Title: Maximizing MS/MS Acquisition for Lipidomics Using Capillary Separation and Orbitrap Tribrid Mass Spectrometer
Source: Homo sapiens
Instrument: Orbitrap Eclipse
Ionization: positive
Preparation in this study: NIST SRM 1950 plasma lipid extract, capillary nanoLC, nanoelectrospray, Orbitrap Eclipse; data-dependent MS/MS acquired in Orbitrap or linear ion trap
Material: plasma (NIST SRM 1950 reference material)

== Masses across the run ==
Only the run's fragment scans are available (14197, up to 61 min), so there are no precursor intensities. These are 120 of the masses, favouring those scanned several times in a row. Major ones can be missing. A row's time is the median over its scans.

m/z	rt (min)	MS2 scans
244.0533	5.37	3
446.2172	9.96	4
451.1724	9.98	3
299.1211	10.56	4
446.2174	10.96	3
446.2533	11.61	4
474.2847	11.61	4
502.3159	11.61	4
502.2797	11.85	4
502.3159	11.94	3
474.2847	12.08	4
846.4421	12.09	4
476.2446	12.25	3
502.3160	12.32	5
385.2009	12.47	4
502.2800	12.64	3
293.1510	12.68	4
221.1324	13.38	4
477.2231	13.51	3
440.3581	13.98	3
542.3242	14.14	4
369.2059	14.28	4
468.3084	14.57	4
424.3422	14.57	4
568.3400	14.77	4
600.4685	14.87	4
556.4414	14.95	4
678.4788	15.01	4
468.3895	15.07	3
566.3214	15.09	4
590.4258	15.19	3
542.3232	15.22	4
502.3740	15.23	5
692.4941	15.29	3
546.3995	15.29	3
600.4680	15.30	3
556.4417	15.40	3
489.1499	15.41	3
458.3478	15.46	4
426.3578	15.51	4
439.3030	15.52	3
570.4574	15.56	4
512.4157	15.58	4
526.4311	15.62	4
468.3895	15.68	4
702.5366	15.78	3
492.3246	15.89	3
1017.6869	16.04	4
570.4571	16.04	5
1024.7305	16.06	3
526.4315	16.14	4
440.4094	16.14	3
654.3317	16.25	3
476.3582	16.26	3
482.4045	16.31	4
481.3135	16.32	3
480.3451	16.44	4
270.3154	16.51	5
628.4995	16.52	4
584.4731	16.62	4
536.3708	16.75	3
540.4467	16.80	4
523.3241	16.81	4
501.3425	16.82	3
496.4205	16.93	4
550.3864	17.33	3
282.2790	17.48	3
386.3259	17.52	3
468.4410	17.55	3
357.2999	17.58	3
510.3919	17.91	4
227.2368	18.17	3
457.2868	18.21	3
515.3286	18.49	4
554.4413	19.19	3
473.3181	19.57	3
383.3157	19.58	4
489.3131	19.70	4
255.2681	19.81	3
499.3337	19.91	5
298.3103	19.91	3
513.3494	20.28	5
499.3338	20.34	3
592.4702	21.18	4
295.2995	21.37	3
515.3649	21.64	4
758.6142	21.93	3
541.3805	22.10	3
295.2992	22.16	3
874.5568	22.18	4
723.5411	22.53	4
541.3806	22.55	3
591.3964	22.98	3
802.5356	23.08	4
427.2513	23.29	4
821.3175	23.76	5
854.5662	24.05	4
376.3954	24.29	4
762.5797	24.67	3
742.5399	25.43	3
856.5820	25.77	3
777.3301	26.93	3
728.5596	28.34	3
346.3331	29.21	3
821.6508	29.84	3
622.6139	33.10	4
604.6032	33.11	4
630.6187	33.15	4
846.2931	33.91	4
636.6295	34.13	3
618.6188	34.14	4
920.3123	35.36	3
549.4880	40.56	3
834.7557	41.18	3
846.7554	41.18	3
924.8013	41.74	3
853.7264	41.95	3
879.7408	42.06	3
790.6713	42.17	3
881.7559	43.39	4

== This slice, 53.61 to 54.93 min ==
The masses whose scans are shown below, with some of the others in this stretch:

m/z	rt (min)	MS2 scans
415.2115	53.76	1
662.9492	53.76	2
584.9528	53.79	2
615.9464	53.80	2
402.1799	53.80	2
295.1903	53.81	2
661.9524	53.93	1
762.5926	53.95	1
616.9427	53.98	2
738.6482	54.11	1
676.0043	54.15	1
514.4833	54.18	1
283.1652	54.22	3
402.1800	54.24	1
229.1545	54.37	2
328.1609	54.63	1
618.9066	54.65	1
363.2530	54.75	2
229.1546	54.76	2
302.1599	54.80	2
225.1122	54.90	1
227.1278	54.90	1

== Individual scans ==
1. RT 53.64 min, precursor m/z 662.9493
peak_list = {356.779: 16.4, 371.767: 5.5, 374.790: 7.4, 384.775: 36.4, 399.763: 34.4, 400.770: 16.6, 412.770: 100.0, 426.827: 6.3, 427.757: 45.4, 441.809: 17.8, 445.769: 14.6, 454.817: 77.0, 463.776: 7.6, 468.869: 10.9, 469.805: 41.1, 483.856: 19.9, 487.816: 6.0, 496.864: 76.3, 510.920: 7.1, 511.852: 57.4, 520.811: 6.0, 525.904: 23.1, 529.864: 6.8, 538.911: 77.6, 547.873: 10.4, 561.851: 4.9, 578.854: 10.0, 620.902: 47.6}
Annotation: Likely inorganic or metal-containing ion. (p = 0.80)

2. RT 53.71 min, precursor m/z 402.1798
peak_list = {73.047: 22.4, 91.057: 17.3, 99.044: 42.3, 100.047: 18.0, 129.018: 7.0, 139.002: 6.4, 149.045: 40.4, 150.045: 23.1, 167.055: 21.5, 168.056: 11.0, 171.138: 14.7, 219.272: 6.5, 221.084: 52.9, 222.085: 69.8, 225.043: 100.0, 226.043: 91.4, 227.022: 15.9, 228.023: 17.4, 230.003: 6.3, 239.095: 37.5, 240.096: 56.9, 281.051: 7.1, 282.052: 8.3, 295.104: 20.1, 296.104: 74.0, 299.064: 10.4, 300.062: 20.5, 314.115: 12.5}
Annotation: Low-mass fragments fit 171.138 C10H19O2+, 129.018 C5H5O4+, 99.044 C5H7O2+. Formula: undetermined. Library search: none.

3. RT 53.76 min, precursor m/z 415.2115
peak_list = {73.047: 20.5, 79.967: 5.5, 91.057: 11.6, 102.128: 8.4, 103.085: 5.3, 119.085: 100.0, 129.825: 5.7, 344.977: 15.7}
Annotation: Ion formula probably C24H31O6+. A better scan would help confirm this. (p = 0.80).
Assigned peaks:
- 119.085 C9H11+

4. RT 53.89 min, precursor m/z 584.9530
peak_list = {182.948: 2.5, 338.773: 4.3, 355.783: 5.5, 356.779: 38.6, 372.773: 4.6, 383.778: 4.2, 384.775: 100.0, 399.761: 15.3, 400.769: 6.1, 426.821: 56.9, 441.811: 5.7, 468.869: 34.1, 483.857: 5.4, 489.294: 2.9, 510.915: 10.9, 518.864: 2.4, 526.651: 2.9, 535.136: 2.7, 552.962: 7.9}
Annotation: Likely inorganic or metal-containing ion. (p = 0.80)

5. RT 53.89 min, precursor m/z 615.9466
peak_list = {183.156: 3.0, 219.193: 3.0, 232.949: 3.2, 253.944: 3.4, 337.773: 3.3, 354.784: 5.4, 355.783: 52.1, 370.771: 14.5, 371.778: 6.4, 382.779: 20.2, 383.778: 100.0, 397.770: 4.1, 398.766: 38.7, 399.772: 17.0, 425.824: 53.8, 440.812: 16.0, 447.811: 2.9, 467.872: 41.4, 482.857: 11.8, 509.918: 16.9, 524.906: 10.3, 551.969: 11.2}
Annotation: Likely inorganic or metal-containing ion. (p = 0.80)

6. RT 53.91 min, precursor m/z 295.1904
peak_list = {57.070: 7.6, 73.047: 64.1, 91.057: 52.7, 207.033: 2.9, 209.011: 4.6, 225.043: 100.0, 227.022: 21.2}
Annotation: Likely siloxane background ion. (p = 0.95)

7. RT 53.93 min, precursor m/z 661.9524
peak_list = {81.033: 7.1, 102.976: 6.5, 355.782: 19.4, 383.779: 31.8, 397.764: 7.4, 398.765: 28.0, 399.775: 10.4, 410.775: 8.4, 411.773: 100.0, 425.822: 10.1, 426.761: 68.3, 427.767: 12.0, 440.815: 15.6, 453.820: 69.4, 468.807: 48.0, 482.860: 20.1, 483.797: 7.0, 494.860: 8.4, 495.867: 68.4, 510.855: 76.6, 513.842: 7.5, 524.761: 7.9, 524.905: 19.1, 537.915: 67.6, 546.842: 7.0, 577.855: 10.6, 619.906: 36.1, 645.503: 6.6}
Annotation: Likely inorganic or metal-containing ion. (p = 0.80)

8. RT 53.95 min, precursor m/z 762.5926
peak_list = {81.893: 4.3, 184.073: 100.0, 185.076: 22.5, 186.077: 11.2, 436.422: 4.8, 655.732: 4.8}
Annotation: A weak lead: PC 34:1, C42H82NO8P, [M+H]+. The selected precursor is its M+2 isotope peak. (p = 0.52)

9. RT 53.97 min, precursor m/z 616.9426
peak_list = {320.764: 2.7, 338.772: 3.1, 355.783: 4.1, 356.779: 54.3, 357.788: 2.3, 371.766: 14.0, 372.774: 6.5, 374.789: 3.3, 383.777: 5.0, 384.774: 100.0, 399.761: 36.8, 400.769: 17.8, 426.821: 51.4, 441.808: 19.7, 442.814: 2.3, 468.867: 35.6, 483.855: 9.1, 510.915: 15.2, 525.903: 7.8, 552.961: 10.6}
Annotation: Likely inorganic or metal-containing ion. (p = 0.80)

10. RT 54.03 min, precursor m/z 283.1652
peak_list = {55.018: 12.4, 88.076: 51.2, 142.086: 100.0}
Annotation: Ion formula probably C14H23N2O4+. (p = 0.74).
Assigned peaks:
- 142.086 C7H12NO2+
- 88.076 C4H10NO+
- 55.018 C3H3O+

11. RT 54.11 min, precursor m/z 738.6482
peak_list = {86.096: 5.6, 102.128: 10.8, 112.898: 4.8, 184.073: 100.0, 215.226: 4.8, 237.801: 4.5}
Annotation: Low-mass fragments fit 102.128 C6H16N+, 86.096 C5H12N+. Formula: undetermined. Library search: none.

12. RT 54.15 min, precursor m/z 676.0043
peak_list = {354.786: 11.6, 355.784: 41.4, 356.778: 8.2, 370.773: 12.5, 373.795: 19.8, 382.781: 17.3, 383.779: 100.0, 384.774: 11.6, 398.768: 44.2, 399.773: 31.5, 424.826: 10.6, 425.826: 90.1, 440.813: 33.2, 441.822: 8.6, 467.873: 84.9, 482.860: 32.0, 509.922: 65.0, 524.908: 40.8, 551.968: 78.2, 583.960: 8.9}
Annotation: Likely inorganic or metal-containing ion. (p = 0.80)

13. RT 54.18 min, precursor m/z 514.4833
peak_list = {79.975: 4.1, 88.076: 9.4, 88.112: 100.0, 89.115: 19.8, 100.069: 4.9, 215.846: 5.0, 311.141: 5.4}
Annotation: Ion formula probably C31H64NO4+. A better scan would help confirm this. (p = 0.70).
Assigned peaks:
- 88.112 C5H14N+
- 88.076 C4H10NO+

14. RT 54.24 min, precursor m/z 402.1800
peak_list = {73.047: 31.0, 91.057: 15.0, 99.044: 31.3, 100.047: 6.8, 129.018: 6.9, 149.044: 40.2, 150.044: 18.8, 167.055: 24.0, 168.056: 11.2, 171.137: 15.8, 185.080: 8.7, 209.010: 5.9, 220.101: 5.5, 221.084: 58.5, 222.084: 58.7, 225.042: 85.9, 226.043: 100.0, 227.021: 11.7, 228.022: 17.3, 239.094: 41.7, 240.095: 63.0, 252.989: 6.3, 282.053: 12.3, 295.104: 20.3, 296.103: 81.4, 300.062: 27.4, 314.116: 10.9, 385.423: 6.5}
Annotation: Low-mass fragments fit 171.137 C10H19O2+, 149.044 C5H9O5+, 129.018 C5H5O4+, 99.044 C5H7O2+. Formula: undetermined. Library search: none.

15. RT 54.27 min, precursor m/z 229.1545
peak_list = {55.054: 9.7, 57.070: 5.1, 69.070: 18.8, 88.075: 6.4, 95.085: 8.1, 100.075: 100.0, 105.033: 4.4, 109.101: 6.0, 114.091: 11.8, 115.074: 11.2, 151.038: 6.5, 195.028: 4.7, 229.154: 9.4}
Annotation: Ion formula probably C11H21N2O3+. (p = 0.81).
Assigned peaks:
- 229.154 C11H21N2O3+ (precursor)
- 115.074 C6H11O2+
- 114.091 C6H12NO+
- 109.101 C8H13+
- 105.033 C7H5O+
- 100.075 C5H10NO+
- 95.085 C7H11+
- 88.075 C4H10NO+
- 69.070 C5H9+
- 57.070 C4H9+
- 55.054 C4H7+

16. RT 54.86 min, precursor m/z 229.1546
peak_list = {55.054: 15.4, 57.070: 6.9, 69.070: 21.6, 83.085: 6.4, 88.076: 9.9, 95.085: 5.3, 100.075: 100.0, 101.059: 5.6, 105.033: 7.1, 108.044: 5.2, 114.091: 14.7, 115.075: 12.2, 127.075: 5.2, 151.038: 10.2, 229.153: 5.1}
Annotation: Ion formula probably C11H21N2O3+. (p = 0.81).
Assigned peaks:
- 229.153 C11H21N2O3+ (precursor)
- 127.075 C7H11O2+
- 115.075 C6H11O2+
- 114.091 C6H12NO+
- 108.044 C6H6NO+
- 105.033 C7H5O+
- 101.059 C5H9O2+
- 100.075 C5H10NO+
- 95.085 C7H11+
- 88.076 C4H10NO+
- 83.085 C6H11+
- 69.070 C5H9+
- 57.070 C4H9+
- 55.054 C4H7+

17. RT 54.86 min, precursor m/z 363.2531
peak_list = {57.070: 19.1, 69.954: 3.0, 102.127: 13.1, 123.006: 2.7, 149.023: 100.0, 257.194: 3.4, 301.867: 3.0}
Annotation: Ion C22H35O4+, likely [M+H]+ of C22H34O4; structure open. (p = 0.95). Likely class: Benzene and substituted derivatives.
Assigned peaks:
- 149.023 C8H5O3+
- 57.070 C4H9+

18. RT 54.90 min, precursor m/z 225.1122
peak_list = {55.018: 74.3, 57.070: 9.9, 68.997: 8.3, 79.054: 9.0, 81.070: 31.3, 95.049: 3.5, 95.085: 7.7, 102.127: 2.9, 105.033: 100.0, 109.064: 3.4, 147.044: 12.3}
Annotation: Composition C12H17O4+; not identified further. (p = 0.99).
Assigned peaks:
- 147.044 C9H7O2+
- 105.033 C7H5O+
- 95.085 C7H11+
- 81.070 C6H9+
- 79.054 C6H7+
- 68.997 C3HO2+
- 57.070 C4H9+
- 55.018 C3H3O+

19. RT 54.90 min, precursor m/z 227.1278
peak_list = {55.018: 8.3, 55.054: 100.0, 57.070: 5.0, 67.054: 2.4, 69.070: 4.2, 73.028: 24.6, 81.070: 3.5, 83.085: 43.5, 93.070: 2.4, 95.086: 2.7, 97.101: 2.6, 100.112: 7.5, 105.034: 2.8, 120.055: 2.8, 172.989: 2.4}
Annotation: Composition C12H19O4+; not identified further. (p = 1.00).
Assigned peaks:
- 83.085 C6H11+
- 73.028 C3H5O2+
- 69.070 C5H9+
- 57.070 C4H9+
- 55.054 C4H7+
- 55.018 C3H3O+

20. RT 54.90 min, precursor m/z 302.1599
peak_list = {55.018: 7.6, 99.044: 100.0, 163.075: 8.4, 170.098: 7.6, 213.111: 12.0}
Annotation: Ion C14H24NO6+, likely [M+NH4]+ of C14H20O6; structure open. (p = 0.96).
Assigned peaks:
- 213.111 C11H17O4+
- 163.075 C10H11O2+
- 99.044 C5H7O2+
- 55.018 C3H3O+

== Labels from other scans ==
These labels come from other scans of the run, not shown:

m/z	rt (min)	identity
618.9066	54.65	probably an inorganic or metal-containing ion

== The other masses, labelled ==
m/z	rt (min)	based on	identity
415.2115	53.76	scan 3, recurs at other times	tentatively C24H31O6+ (perhaps background, or a peak's tail)
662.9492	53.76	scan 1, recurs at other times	probably an inorganic or metal-containing ion (perhaps background, or a peak's tail)
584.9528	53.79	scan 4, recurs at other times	probably an inorganic or metal-containing ion (perhaps background, or a peak's tail)
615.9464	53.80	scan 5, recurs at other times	probably an inorganic or metal-containing ion (perhaps background, or a peak's tail)
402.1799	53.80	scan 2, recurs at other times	no label (perhaps background, or a peak's tail)
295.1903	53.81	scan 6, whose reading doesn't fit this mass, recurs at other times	no label (perhaps background, or a peak's tail)
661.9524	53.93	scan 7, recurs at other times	probably an inorganic or metal-containing ion (perhaps background, or a peak's tail)
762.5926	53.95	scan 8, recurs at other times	perhaps an isotope peak of C42H83NO8P+ (perhaps background, or a peak's tail)
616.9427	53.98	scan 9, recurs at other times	probably an inorganic or metal-containing ion (perhaps background, or a peak's tail)
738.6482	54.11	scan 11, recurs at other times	no label (perhaps background, or a peak's tail)
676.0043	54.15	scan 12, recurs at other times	probably an inorganic or metal-containing ion (perhaps background, or a peak's tail)
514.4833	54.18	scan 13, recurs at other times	tentatively C31H64NO4+ (perhaps background, or a peak's tail)
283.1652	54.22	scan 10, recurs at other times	tentatively C14H23N2O4+ (perhaps background, or a peak's tail)
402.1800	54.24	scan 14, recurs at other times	no label (perhaps background, or a peak's tail)
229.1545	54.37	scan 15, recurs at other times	tentatively C11H21N2O3+ (perhaps background, or a peak's tail)
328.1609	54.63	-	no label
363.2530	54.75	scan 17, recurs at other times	probably C22H34O4 [M+H]+ (perhaps background, or a peak's tail)
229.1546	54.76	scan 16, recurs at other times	tentatively C11H21N2O3+ (perhaps background, or a peak's tail)
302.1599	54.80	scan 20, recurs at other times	probably C14H20O6 [M+NH4]+ (perhaps background, or a peak's tail)
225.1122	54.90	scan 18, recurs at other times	C12H17O4+ (perhaps background, or a peak's tail)
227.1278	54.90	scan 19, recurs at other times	C12H19O4+ (perhaps background, or a peak's tail)